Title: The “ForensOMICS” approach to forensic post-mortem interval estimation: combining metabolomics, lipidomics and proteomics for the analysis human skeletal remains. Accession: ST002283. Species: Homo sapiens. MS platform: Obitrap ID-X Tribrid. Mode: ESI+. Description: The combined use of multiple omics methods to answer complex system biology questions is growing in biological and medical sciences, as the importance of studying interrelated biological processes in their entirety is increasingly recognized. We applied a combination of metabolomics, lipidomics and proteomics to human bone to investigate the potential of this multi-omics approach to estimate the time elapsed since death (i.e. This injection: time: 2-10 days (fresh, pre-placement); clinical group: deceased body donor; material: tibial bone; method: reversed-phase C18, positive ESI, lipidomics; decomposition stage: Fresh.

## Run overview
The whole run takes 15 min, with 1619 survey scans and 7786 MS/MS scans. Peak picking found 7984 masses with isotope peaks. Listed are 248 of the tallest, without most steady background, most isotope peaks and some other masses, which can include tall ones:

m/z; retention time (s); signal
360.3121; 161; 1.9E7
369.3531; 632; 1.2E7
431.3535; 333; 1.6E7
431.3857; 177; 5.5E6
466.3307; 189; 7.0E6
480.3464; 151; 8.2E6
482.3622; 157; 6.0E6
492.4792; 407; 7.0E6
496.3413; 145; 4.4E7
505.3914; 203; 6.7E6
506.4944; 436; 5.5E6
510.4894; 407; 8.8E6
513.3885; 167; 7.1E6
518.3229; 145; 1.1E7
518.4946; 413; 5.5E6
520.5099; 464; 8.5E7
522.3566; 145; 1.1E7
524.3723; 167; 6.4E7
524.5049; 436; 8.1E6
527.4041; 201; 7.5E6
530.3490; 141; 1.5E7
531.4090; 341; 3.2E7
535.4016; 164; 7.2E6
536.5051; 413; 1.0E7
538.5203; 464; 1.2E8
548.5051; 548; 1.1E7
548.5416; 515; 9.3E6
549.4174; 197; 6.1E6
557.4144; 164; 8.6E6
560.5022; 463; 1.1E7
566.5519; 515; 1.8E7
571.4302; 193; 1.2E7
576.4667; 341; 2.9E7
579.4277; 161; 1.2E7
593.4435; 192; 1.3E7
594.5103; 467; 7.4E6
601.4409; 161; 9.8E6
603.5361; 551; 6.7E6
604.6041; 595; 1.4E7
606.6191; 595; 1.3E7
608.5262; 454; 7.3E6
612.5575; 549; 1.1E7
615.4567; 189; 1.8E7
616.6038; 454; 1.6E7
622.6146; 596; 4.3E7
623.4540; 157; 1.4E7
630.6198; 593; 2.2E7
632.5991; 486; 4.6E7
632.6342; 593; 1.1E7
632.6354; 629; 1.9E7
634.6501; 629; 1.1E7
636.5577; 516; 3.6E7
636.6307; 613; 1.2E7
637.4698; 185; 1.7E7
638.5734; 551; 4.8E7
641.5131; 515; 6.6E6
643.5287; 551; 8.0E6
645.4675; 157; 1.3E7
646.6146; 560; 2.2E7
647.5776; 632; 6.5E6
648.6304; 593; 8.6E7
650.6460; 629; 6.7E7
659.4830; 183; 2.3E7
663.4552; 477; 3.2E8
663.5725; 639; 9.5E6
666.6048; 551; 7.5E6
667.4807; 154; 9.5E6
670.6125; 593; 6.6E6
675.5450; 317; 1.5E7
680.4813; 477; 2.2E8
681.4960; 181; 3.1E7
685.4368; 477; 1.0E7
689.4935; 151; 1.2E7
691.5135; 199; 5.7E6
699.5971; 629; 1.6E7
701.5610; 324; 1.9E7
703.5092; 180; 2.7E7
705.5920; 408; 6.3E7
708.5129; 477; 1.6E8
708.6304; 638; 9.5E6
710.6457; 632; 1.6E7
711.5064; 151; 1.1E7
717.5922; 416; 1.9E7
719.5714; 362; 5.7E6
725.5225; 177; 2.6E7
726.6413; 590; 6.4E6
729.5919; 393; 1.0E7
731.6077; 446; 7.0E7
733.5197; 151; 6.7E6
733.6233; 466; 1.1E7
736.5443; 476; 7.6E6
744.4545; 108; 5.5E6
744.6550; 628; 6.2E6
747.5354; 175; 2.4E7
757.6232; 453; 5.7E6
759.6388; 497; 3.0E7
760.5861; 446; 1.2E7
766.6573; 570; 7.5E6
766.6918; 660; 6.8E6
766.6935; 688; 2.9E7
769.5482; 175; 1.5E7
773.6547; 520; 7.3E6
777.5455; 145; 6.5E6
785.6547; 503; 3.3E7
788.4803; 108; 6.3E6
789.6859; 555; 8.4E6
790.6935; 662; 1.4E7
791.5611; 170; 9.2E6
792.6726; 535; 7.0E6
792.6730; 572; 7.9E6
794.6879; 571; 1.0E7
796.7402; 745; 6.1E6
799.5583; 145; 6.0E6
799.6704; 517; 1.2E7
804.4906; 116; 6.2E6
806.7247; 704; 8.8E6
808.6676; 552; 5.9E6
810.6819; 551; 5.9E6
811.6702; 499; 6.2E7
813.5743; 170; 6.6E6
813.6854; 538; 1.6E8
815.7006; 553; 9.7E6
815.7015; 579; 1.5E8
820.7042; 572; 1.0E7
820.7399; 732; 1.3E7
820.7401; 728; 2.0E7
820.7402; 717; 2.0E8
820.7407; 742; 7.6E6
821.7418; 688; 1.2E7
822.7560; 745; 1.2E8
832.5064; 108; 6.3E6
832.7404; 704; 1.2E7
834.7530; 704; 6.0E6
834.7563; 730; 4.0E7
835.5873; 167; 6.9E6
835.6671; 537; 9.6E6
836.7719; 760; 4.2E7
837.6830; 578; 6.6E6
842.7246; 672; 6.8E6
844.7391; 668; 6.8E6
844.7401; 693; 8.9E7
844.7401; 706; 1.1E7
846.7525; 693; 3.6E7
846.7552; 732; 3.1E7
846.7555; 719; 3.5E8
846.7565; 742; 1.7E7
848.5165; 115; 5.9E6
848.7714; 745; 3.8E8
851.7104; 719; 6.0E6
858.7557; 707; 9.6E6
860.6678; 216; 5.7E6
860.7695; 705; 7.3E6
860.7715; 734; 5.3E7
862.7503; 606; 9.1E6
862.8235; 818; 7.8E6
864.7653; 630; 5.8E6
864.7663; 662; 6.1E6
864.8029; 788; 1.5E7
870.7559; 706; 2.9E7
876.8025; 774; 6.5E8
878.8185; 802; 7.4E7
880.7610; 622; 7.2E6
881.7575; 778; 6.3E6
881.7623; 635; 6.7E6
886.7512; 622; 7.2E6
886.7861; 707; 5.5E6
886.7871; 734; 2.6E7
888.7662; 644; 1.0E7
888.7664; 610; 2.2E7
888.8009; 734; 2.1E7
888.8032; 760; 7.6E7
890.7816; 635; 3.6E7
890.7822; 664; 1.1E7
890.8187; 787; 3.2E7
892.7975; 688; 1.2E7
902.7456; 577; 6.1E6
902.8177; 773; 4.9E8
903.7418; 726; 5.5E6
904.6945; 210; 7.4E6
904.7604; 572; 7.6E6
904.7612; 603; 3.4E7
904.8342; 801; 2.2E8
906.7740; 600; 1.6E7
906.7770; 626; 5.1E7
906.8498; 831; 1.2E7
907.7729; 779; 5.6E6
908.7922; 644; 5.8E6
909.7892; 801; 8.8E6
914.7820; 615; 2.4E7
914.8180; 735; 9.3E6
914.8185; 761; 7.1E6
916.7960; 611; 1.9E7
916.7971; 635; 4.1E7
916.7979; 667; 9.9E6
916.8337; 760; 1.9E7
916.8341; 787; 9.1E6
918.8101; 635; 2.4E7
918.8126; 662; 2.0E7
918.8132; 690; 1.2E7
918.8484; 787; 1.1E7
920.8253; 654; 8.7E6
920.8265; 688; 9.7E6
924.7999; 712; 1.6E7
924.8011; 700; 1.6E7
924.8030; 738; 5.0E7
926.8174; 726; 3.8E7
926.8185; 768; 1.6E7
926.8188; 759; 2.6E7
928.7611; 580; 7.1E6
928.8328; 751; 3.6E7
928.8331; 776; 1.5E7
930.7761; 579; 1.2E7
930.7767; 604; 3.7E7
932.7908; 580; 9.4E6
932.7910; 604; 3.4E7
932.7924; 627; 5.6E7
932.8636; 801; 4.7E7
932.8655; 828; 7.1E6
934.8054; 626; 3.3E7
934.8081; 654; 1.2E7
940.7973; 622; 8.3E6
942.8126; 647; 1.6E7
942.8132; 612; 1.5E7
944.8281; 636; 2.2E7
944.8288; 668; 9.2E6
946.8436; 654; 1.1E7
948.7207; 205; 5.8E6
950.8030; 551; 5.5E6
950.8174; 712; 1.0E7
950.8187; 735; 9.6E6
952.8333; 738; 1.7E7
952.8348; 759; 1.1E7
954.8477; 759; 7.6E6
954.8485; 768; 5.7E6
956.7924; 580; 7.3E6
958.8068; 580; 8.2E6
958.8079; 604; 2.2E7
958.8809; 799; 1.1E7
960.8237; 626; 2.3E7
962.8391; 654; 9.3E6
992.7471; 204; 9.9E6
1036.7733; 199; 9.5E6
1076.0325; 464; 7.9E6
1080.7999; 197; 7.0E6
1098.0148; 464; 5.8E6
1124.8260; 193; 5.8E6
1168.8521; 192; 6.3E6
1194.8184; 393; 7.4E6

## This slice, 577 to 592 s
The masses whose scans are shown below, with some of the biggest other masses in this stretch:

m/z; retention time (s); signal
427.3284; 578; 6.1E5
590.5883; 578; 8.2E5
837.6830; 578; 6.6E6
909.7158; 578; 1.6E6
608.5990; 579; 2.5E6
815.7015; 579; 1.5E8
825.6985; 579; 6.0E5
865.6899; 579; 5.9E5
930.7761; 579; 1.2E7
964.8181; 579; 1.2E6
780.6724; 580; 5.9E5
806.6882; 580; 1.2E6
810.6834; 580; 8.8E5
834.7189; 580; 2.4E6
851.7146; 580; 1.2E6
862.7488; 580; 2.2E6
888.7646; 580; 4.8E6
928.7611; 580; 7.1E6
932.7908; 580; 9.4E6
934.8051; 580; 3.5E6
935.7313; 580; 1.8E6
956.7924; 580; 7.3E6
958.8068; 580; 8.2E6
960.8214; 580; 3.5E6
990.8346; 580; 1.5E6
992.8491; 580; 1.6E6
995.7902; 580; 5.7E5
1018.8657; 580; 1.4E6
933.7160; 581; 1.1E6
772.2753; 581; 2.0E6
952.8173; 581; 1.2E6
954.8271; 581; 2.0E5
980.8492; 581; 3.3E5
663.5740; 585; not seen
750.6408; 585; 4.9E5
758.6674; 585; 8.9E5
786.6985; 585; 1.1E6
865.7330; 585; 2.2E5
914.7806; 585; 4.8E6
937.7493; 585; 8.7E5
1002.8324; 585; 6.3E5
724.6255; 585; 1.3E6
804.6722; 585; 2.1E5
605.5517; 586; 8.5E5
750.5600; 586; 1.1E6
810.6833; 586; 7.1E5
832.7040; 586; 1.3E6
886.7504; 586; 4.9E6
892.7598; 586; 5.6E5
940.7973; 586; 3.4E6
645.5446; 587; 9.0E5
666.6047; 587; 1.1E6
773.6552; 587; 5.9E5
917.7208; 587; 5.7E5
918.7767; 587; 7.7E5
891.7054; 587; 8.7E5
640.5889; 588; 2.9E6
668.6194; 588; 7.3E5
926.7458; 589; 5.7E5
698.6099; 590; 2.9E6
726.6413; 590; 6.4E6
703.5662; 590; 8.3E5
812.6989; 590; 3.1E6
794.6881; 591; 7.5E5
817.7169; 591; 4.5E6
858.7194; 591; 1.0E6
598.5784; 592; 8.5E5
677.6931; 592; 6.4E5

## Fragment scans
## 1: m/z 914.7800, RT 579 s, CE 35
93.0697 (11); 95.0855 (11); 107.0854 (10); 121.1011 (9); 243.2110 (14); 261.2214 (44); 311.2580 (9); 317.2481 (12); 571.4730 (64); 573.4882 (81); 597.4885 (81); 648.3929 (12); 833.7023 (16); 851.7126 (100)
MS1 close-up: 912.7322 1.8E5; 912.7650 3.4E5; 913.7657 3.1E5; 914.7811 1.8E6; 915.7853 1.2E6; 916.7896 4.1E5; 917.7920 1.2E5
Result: C57H104NO7+; most likely C57H100O7 as [M+NH4]+. No structure assigned. Estimated probability 0.92. Class: Glycerolipids.
Annotated peaks:
m/z 93.0697 C7H9+
m/z 95.0855 C7H11+
m/z 107.0854 C8H11+
m/z 121.1011 C9H13+
m/z 243.2110 C18H27+
m/z 261.2214 C18H29O+
m/z 311.2580 C19H35O3+
m/z 317.2481 C21H33O2+
m/z 571.4730 C37H63O4+
m/z 573.4882 C37H65O4+
m/z 597.4885 C39H65O4+
m/z 833.7023 C55H93O5+
m/z 851.7126 C55H95O6+

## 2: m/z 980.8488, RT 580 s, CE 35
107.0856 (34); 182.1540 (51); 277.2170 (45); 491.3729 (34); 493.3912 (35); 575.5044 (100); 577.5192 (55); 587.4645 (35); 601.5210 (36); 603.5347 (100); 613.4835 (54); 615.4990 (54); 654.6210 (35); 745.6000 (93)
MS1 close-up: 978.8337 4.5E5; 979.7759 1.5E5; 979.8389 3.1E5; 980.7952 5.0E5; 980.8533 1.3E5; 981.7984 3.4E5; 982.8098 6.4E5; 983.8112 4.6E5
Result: Small ions: 107.0856 C8H11+. The spectrum may be mixed.

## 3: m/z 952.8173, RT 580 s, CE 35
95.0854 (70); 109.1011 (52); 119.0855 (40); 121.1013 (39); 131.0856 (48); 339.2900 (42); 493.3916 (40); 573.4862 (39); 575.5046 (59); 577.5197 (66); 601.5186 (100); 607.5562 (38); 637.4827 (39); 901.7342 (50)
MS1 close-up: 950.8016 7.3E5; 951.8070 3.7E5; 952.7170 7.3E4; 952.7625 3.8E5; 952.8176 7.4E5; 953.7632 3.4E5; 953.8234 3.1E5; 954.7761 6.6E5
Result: Small ions: 131.0856 C10H11+, 121.1013 C9H13+, 119.0855 C9H11+, 109.1011 C8H13+, 95.0854 C7H11+.

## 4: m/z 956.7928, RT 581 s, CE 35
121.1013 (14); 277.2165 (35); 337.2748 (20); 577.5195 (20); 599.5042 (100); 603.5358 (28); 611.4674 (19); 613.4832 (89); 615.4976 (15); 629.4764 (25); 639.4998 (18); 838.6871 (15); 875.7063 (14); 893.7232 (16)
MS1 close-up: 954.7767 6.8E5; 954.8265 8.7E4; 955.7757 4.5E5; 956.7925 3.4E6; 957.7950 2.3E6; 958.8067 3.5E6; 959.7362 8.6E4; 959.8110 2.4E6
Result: C59H106NO8+; most likely C59H102O8 as [M+NH4]+. No structure assigned. Estimated probability 0.90.
Annotated peaks:
m/z 121.1013 C9H13+
m/z 277.2165 C18H29O2+
m/z 337.2748 C21H37O3+
m/z 577.5195 C37H69O4+
m/z 599.5042 C39H67O4+
m/z 603.5358 C39H71O4+
m/z 611.4674 C39H63O5+
m/z 613.4832 C39H65O5+
m/z 615.4976 C39H67O5+
m/z 629.4764 C39H65O6+
m/z 639.4998 C41H67O5+
m/z 893.7232 C57H97O7+

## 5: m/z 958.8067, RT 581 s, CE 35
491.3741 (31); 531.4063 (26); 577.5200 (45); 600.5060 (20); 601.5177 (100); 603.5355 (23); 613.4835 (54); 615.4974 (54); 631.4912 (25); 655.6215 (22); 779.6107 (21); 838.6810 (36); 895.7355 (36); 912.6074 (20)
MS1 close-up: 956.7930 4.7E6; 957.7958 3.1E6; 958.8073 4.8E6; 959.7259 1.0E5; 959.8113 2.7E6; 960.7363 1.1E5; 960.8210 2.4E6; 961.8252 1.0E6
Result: No annotation.

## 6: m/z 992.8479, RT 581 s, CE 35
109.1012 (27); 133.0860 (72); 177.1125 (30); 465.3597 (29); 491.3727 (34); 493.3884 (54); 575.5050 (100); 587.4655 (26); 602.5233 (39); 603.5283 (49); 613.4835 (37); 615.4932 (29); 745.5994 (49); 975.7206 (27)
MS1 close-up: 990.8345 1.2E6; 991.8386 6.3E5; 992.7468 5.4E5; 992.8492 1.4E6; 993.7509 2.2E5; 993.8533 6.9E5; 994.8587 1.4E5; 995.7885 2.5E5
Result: Small ions: 109.1012 C8H13+.

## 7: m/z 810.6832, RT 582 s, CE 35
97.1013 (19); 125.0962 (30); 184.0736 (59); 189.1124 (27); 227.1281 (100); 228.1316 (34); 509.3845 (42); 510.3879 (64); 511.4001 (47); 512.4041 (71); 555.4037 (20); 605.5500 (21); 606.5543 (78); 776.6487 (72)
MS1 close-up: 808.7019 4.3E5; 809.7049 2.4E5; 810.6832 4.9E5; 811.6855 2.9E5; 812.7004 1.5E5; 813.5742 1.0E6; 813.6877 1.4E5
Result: Small ions: 125.0962 C8H13O+, 97.1013 C7H13+.

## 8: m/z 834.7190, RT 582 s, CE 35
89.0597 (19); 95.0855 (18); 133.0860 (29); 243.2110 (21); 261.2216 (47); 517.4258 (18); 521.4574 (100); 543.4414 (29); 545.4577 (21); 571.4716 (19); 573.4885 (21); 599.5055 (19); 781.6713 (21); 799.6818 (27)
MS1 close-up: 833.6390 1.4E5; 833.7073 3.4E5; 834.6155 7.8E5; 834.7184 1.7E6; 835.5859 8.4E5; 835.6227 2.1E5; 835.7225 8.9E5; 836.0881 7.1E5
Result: Ion formula probably C51H96NO7+.
Annotated peaks:
m/z 95.0855 C7H11+
m/z 243.2110 C18H27+
m/z 261.2216 C18H29O+
m/z 517.4258 C33H57O4+
m/z 521.4574 C33H61O4+
m/z 545.4577 C35H61O4+
m/z 573.4885 C37H65O4+
m/z 781.6713 C51H89O5+
m/z 799.6818 C51H91O6+

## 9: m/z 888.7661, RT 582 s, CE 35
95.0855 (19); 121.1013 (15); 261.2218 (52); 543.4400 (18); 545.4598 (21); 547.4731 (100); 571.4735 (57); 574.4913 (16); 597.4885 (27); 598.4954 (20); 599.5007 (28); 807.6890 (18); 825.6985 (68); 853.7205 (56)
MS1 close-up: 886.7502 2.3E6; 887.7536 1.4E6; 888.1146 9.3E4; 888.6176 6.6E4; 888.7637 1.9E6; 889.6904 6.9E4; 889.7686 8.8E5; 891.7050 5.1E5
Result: C55H102NO7+; most likely C55H98O7 as [M+NH4]+. No structure assigned. Estimated probability 0.85. Class: Glycerolipids.
Annotated peaks:
m/z 95.0855 C7H11+
m/z 121.1013 C9H13+
m/z 261.2218 C18H29O+
m/z 543.4400 C35H59O4+
m/z 547.4731 C35H63O4+
m/z 571.4735 C37H63O4+
m/z 598.4954 C39H66O4+•
m/z 807.6890 C53H91O5+
m/z 825.6985 C53H93O6+

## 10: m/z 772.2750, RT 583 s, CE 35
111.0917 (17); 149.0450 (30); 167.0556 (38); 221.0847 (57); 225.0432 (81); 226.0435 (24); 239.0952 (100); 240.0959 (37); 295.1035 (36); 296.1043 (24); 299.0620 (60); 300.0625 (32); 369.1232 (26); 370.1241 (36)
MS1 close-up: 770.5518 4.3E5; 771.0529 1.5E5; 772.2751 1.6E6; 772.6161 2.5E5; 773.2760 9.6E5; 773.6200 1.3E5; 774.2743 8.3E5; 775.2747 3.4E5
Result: Reads as siloxane background ion. Estimated probability 0.95.

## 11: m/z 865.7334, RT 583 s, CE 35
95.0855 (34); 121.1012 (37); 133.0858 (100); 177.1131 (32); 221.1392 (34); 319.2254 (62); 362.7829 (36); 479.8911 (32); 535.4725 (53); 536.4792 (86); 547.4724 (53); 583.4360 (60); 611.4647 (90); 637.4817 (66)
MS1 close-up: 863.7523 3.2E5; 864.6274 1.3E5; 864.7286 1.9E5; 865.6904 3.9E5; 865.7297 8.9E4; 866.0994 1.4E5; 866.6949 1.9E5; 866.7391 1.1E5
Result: Ion formula probably C56H97O6+. This scan alone may not settle the call. Estimated probability 0.86. The spectrum may be mixed.
Annotated peaks:
m/z 95.0855 C7H11+
m/z 121.1012 C9H13+
m/z 535.4725 C34H63O4+
m/z 547.4724 C35H63O4+
m/z 583.4360 C37H59O5+
m/z 637.4817 C41H65O5+

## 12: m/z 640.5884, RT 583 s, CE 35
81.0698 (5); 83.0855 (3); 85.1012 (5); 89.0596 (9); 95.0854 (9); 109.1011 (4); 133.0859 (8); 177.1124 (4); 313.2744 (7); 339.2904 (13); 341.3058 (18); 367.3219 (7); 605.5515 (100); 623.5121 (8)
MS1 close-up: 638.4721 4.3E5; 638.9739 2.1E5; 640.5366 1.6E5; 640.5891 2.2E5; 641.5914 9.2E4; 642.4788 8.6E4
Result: C39H78NO5+; most likely C39H74O5 as [M+NH4]+. No structure assigned. Estimated probability 1.00. Class: Glycerolipids.
Annotated peaks:
m/z 81.0698 C6H9+
m/z 85.1012 C6H13+
m/z 95.0854 C7H11+
m/z 313.2744 C19H37O3+
m/z 339.2904 C21H39O3+
m/z 341.3058 C21H41O3+
m/z 367.3219 C23H43O3+
m/z 605.5515 C39H73O4+

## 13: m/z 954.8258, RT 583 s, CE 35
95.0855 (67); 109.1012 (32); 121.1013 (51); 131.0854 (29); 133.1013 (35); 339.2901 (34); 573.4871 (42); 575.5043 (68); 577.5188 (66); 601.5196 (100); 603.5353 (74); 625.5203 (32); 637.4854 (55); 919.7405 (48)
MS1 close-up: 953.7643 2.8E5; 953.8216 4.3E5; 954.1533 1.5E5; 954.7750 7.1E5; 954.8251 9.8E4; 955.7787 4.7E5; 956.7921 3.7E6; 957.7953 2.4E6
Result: Small ions: 131.0854 C10H11+, 121.1013 C9H13+, 109.1012 C8H13+, 95.0855 C7H11+. The spectrum may be mixed.

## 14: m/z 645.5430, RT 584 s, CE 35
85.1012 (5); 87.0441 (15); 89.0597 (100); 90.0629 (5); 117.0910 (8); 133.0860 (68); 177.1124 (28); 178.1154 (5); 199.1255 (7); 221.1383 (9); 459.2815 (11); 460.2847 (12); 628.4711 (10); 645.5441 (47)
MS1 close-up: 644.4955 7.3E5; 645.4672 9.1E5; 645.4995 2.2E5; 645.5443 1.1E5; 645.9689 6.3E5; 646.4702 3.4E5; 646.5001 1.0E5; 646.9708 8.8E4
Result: Comes out with scan 12, and together they fit one molecule, C39H74O5, as [M+NH4]+ there and [M+Na]+ here. That would make the ion C39H74NaO5+.
Annotated peaks:
m/z 85.1012 C6H13+
m/z 87.0441 C4H7O2+
m/z 117.0910 C6H13O2+
m/z 645.5441 precursor

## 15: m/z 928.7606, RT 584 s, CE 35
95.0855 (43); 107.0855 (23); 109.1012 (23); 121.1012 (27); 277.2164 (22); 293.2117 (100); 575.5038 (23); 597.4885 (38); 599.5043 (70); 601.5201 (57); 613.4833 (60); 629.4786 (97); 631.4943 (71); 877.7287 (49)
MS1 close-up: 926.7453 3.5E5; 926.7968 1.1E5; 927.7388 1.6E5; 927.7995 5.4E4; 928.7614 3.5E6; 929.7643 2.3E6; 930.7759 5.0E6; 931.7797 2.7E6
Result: Ion formula probably C57H102NO8+.
Annotated peaks:
m/z 95.0855 C7H11+
m/z 107.0855 C8H11+
m/z 109.1012 C8H13+
m/z 121.1012 C9H13+
m/z 277.2164 C18H29O2+
m/z 293.2117 C18H29O3+
m/z 575.5038 C37H67O4+
m/z 597.4885 C39H65O4+
m/z 599.5043 C39H67O4+
m/z 601.5201 C39H69O4+
m/z 613.4833 C39H65O5+
m/z 629.4786 C39H65O6+
m/z 631.4943 C39H67O6+

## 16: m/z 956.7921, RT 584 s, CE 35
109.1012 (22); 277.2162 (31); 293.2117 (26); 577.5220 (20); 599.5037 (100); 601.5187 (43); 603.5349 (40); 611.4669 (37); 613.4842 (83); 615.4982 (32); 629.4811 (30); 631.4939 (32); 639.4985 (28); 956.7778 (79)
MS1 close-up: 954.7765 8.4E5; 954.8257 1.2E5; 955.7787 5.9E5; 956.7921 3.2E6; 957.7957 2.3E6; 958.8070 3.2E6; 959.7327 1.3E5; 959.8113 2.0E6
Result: Ion formula probably C57H107NNaO8+. Another ion of the same compound would help confirm this. Estimated probability 0.80.
Annotated peaks:
m/z 109.1012 C8H13+
m/z 277.2162 C18H29O2+
m/z 293.2117 C18H29O3+
m/z 599.5037 C39H67O4+
m/z 611.4669 C37H64NaO5+
m/z 631.4939 C39H67O6+
m/z 639.4985 C39H68NaO5+

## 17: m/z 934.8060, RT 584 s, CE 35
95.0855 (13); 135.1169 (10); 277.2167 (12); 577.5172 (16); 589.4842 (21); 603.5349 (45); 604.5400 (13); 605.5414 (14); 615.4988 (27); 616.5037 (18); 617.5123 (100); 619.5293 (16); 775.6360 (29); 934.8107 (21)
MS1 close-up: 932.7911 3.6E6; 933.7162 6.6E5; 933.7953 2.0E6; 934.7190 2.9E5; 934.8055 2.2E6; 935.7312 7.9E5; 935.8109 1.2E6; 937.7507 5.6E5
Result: Ion formula probably C57H108NO8+.
Annotated peaks:
m/z 95.0855 C7H11+
m/z 135.1169 C10H15+
m/z 277.2167 C18H29O2+
m/z 577.5172 C37H69O4+
m/z 589.4842 C37H65O5+
m/z 603.5349 C39H71O4+
m/z 617.5123 C39H69O5+
m/z 619.5293 C39H71O5+
m/z 934.8107 precursor

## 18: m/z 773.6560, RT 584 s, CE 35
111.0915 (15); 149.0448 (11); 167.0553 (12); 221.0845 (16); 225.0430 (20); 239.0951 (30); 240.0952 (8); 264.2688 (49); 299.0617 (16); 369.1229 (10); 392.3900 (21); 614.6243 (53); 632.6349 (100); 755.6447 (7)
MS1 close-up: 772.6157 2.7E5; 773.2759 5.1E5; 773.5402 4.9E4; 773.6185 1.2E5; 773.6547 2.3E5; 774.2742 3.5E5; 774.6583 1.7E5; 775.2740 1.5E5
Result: Tentatively the lipid PE-Cer 42:1;O2 (C44H89N2O6P, [M+H]+). This scan alone may not settle the call. Estimated probability 0.68. The spectrum may be mixed.
Annotated peaks:
m/z 111.0915 C6H11N2+
m/z 264.2688 C18H34N+
m/z 392.3900 C26H50NO+
m/z 614.6243 C42H80NO+
m/z 632.6349 C42H82NO2+
m/z 755.6447 C44H88N2O5P+

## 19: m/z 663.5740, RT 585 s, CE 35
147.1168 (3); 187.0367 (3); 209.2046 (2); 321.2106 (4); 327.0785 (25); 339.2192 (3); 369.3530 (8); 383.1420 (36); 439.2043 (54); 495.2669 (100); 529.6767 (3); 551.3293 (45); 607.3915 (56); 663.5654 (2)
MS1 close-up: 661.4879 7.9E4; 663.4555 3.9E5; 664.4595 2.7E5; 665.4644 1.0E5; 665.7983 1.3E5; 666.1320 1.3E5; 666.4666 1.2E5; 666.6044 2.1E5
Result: The ion is C45H75O3+. This scan alone may not settle the call. Some main peaks are unassigned, so the spectrum may be mixed.

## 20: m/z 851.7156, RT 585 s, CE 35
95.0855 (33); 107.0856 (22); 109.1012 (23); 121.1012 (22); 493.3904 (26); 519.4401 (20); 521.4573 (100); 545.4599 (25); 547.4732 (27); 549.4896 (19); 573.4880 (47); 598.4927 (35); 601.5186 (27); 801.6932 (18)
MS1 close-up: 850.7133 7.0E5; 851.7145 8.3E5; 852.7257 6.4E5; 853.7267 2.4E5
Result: Appears at about the same time as scan 1, whose fragments include this mass, so it may be a piece broken off in the ion source. Going by this scan only: Ion formula probably C55H95O6+. Estimated probability 0.64.
Annotated peaks:
m/z 95.0855 C7H11+
m/z 107.0856 C8H11+
m/z 109.1012 C8H13+
m/z 121.1012 C9H13+
m/z 493.3904 C30H53O5+
m/z 519.4401 C33H59O4+
m/z 521.4573 C33H61O4+
m/z 547.4732 C35H63O4+
m/z 549.4896 C35H65O4+
m/z 573.4880 C37H65O4+
m/z 601.5186 C39H69O4+

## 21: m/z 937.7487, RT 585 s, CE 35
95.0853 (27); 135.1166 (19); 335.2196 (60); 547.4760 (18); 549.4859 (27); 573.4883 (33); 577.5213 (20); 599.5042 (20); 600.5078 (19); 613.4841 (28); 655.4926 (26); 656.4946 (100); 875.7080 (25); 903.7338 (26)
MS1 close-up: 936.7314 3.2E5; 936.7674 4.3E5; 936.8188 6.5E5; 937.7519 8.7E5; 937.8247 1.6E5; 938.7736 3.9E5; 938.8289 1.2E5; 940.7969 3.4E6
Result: The ion is C57H102NaO8+. Estimated probability 0.91. Class: Glycerolipids. Another ion of the same compound would help confirm this.
Annotated peaks:
m/z 95.0853 C7H11+
m/z 135.1166 C10H15+
m/z 335.2196 C18H32NaO4+
m/z 573.4883 C37H65O4+
m/z 577.5213 C37H69O4+
m/z 599.5042 C39H67O4+
m/z 613.4841 C39H65O5+
m/z 875.7080 C55H96NaO6+

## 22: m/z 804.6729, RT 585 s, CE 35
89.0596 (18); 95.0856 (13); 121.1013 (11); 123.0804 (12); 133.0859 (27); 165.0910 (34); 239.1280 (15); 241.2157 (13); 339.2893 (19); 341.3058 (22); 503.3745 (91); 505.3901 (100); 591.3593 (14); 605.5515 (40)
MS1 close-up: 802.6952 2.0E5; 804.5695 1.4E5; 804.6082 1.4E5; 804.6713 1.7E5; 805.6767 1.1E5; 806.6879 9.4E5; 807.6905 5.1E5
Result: Ion formula probably C49H90NO7+. The spectrum may be mixed.
Annotated peaks:
m/z 95.0856 C7H11+
m/z 121.1013 C9H13+
m/z 123.0804 C8H11O+
m/z 165.0910 C10H13O2+
m/z 239.1280 C13H19O4+
m/z 241.2157 C15H29O2+
m/z 339.2893 C21H39O3+
m/z 341.3058 C21H41O3+
m/z 503.3745 C31H51O5+
m/z 505.3901 C31H53O5+
m/z 605.5515 C39H73O4+

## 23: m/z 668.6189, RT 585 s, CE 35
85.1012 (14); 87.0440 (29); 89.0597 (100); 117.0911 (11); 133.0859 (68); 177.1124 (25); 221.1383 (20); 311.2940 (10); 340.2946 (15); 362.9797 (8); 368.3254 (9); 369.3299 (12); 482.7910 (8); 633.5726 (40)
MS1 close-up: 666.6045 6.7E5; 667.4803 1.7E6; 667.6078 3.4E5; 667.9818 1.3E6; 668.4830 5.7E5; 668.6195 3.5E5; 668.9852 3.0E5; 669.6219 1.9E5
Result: C41H82NO5+; most likely C41H78O5 as [M+NH4]+. No structure assigned. Estimated probability 0.78. The spectrum may be mixed.
Annotated peaks:
m/z 85.1012 C6H13+
m/z 87.0440 C4H7O2+
m/z 117.0911 C6H13O2+
m/z 311.2940 C20H39O2+

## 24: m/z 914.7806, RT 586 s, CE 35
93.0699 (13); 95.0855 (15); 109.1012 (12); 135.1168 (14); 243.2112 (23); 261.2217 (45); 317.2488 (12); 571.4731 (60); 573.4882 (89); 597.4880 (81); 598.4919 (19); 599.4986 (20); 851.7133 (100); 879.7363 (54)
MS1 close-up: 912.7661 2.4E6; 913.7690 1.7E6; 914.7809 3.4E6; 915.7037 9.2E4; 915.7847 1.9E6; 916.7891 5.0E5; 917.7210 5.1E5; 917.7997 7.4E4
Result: C57H104NO7+; most likely C57H100O7 as [M+NH4]+. No structure assigned. Estimated probability 0.93. Class: Glycerolipids.
Annotated peaks:
m/z 93.0699 C7H9+
m/z 95.0855 C7H11+
m/z 109.1012 C8H13+
m/z 135.1168 C10H15+
m/z 243.2112 C18H27+
m/z 261.2217 C18H29O+
m/z 317.2488 C21H33O2+
m/z 571.4731 C37H63O4+
m/z 573.4882 C37H65O4+
m/z 597.4880 C39H65O4+
m/z 851.7133 C55H95O6+

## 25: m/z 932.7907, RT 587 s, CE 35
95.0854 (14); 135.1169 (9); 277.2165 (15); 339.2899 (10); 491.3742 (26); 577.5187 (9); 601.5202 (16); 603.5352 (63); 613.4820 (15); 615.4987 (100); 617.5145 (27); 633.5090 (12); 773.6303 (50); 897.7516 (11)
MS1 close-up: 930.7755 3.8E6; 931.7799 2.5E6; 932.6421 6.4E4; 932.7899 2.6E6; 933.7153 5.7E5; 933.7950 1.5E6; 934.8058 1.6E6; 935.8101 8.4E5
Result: Ion formula probably C57H106NO8+.
Annotated peaks:
m/z 95.0854 C7H11+
m/z 135.1169 C10H15+
m/z 277.2165 C18H29O2+
m/z 339.2899 C21H39O3+
m/z 491.3742 C30H51O5+
m/z 577.5187 C37H69O4+
m/z 601.5202 C39H69O4+
m/z 603.5352 C39H71O4+
m/z 615.4987 C39H67O5+
m/z 617.5145 C39H69O5+
m/z 633.5090 C39H69O6+
m/z 773.6303 C48H85O7+
m/z 897.7516 C57H101O7+

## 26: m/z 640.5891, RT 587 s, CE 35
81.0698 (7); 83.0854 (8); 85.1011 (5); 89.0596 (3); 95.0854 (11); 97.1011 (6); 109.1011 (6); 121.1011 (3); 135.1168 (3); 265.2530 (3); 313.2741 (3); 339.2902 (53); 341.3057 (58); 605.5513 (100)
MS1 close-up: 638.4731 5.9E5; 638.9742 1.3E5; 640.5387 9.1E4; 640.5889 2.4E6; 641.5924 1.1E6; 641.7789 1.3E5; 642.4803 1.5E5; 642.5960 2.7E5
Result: Fragments are those of a diacylglycerol. Mass fits DG 18:0_18:1, C39H74O5, as [M+NH4]+.
Annotated peaks:
m/z 81.0698 C6H9+
m/z 83.0854 C6H11+
m/z 85.1011 C6H13+
m/z 95.0854 C7H11+
m/z 97.1011 C7H13+
m/z 109.1011 C8H13+
m/z 339.2902 C21H39O3+
m/z 341.3057 C21H41O3+
m/z 605.5513 C39H73O4+

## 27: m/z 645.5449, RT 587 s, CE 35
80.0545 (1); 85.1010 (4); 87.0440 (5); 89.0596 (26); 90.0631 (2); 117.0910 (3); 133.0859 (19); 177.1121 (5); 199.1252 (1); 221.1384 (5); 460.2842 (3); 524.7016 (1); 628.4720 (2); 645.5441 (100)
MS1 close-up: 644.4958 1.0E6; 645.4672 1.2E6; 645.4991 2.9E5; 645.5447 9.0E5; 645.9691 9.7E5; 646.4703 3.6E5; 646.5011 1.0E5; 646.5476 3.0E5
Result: Comes out with scan 26, and together they fit one molecule, C39H74O5, as [M+NH4]+ there and [M+Na]+ here. The ion is then C39H74NaO5+.
Annotated peaks:
m/z 85.1010 C6H13+
m/z 87.0440 C4H7O2+
m/z 117.0910 C6H13O2+
m/z 645.5441 precursor

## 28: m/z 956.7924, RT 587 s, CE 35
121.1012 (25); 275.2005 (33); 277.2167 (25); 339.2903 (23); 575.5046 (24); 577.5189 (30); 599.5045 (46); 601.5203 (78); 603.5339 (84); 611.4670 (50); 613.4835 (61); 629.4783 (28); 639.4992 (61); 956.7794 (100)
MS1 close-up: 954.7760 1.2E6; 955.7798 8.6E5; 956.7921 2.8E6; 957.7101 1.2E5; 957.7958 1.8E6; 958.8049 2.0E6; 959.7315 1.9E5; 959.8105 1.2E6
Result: The ion is C59H106NO8+. Estimated probability 0.95. Class: Glycerolipids.
Annotated peaks:
m/z 121.1012 C9H13+
m/z 275.2005 C18H27O2+
m/z 277.2167 C18H29O2+
m/z 339.2903 C21H39O3+
m/z 575.5046 C37H67O4+
m/z 577.5189 C37H69O4+
m/z 599.5045 C39H67O4+
m/z 601.5203 C39H69O4+
m/z 603.5339 C39H71O4+
m/z 611.4670 C39H63O5+
m/z 613.4835 C39H65O5+
m/z 629.4783 C39H65O6+
m/z 639.4992 C41H67O5+

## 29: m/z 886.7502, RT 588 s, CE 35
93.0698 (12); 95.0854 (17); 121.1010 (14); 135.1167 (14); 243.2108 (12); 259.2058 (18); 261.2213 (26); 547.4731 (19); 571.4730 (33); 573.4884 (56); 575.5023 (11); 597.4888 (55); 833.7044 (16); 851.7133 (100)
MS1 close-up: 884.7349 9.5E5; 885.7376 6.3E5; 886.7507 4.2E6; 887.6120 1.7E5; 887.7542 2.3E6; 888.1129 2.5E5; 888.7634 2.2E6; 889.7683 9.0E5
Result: C55H100NO7+; most likely C55H96O7 as [M+NH4]+. No structure assigned. Estimated probability 0.95. Class: Glycerolipids.
Annotated peaks:
m/z 93.0698 C7H9+
m/z 95.0854 C7H11+
m/z 121.1010 C9H13+
m/z 135.1167 C10H15+
m/z 243.2108 C18H27+
m/z 259.2058 C18H27O+
m/z 261.2213 C18H29O+
m/z 547.4731 C35H63O4+
m/z 571.4730 C37H63O4+
m/z 573.4884 C37H65O4+
m/z 575.5023 C37H67O4+
m/z 597.4888 C39H65O4+
m/z 833.7044 C55H93O5+
m/z 851.7133 C55H95O6+

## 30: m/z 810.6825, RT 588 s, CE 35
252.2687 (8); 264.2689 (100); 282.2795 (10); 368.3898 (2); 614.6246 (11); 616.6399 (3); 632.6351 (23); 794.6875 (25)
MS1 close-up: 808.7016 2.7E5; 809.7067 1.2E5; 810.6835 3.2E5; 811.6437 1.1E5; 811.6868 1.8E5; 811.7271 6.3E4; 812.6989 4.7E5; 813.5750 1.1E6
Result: hexosylceramide; HexCer 18:1;O2/24:1; C48H91NO8; [M+H]+. Double-bond positions are not determined.
Annotated peaks:
m/z 252.2687 C17H34N+
m/z 264.2689 C18H34N+
m/z 282.2795 C18H36NO+
m/z 614.6246 C42H80NO+
m/z 632.6351 C42H82NO2+

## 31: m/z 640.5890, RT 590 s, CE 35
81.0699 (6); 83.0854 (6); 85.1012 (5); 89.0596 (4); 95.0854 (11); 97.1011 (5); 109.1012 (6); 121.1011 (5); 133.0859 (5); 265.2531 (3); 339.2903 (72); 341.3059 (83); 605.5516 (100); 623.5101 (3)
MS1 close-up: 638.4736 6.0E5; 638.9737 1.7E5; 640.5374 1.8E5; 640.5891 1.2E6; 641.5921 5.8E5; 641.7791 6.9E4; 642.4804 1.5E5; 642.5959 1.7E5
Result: diacylglycerol; DG 18:0_18:1; C39H74O5; [M+NH4]+.
Annotated peaks:
m/z 81.0699 C6H9+
m/z 83.0854 C6H11+
m/z 85.1012 C6H13+
m/z 95.0854 C7H11+
m/z 97.1011 C7H13+
m/z 109.1012 C8H13+
m/z 121.1011 C9H13+
m/z 339.2903 C21H39O3+
m/z 341.3059 C21H41O3+
m/z 605.5516 C39H73O4+

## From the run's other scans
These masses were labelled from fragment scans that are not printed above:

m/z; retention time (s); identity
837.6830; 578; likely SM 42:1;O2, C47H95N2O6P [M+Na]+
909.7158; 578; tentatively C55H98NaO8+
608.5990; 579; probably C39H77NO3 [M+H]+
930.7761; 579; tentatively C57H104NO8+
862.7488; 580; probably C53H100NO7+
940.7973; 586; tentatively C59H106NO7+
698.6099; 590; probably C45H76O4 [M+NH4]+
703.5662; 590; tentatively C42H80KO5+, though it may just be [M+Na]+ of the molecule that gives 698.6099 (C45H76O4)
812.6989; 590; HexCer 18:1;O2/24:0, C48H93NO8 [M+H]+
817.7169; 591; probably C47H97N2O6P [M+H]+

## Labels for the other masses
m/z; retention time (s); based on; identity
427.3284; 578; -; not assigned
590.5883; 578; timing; probably [M+H-H2O]+ of the molecule that gives 608.5990 (C39H77NO3)
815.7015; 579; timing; probably [M+H]+ of the molecule that gives 837.6830 (likely SM 42:1;O2)
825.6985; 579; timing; probably an in-source fragment of the molecule that gives 888.7646 (C55H98O7)
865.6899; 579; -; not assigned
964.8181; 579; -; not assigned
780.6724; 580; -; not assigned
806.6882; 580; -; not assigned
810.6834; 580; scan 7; not assigned
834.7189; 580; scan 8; tentatively C51H96NO7+
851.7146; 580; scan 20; tentatively C55H95O6+
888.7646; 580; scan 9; probably C55H98O7 [M+NH4]+
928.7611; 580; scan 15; tentatively C57H102NO8+
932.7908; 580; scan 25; tentatively C57H106NO8+
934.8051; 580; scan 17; tentatively C57H108NO8+
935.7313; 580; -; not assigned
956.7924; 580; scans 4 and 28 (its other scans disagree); probably C59H102O8 [M+NH4]+
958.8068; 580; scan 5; not assigned
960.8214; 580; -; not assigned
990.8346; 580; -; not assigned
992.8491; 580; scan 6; not assigned
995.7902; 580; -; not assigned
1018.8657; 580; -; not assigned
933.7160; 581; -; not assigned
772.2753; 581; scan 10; probably a siloxane background ion
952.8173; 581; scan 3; not assigned
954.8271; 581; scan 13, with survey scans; probably an isotope peak of 952.8173
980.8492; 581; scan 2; not assigned
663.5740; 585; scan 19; probably C45H75O3+ (the spectrum may be mixed) (not in the survey scan, so doubtful)
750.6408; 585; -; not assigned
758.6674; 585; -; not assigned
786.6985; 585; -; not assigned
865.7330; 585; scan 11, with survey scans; probably an isotope peak of 864.7294, and not the ion that its scan alone suggests
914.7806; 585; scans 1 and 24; probably C57H100O7 [M+NH4]+
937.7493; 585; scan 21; probably C57H102NaO8+
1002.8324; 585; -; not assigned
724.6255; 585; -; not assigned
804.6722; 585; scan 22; tentatively C49H90NO7+ (the spectrum may be mixed)
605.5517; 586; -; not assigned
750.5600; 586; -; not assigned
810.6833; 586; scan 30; HexCer 18:1;O2/24:1, C48H91NO8 [M+H]+
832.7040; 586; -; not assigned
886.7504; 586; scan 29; probably C55H96O7 [M+NH4]+
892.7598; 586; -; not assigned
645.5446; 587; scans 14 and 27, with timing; probably [M+Na]+ of the molecule that gives 640.5889 (DG 18:0_18:1)
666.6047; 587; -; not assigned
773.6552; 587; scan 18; tentatively PE-Cer 42:1;O2, C44H89N2O6P [M+H]+ (the spectrum may be mixed)
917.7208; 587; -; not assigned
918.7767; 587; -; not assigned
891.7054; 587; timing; probably [M+Na]+ of the molecule that gives 886.7504 (C55H96O7)
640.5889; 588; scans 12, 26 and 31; DG 18:0_18:1, C39H74O5 [M+NH4]+
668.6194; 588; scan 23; probably C41H78O5 [M+NH4]+ (the spectrum may be mixed)
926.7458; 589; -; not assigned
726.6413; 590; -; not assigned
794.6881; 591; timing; probably [M+H-H2O]+ of the molecule that gives 812.6989 (HexCer 18:1;O2/24:0)
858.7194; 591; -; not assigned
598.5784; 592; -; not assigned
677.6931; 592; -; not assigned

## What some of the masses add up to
- At 578 s, 2 masses probably come from one molecule, likely SM 42:1;O2 (C47H95N2O6P): 837.6830 [M+Na]+ and 815.7015 [M+H]+.
- At 579 s, 2 masses probably come from one molecule, C39H77NO3: 608.5990 [M+H]+ and 590.5883 [M+H-H2O]+.
- At 580 s, 2 masses probably come from one molecule, C55H98O7: 888.7646 [M+NH4]+ and 825.6985 fragment.
- At 586 s, 2 masses probably come from one molecule, C55H96O7: 886.7504 [M+NH4]+ and 891.7054 [M+Na]+.
- At 588 s, 2 masses probably come from one molecule, DG 18:0_18:1 (C39H74O5): 640.5889 [M+NH4]+ and 645.5446 [M+Na]+.
- At 590 s, 2 masses probably come from one molecule, HexCer 18:1;O2/24:0 (C48H93NO8): 812.6989 [M+H]+ and 794.6881 [M+H-H2O]+.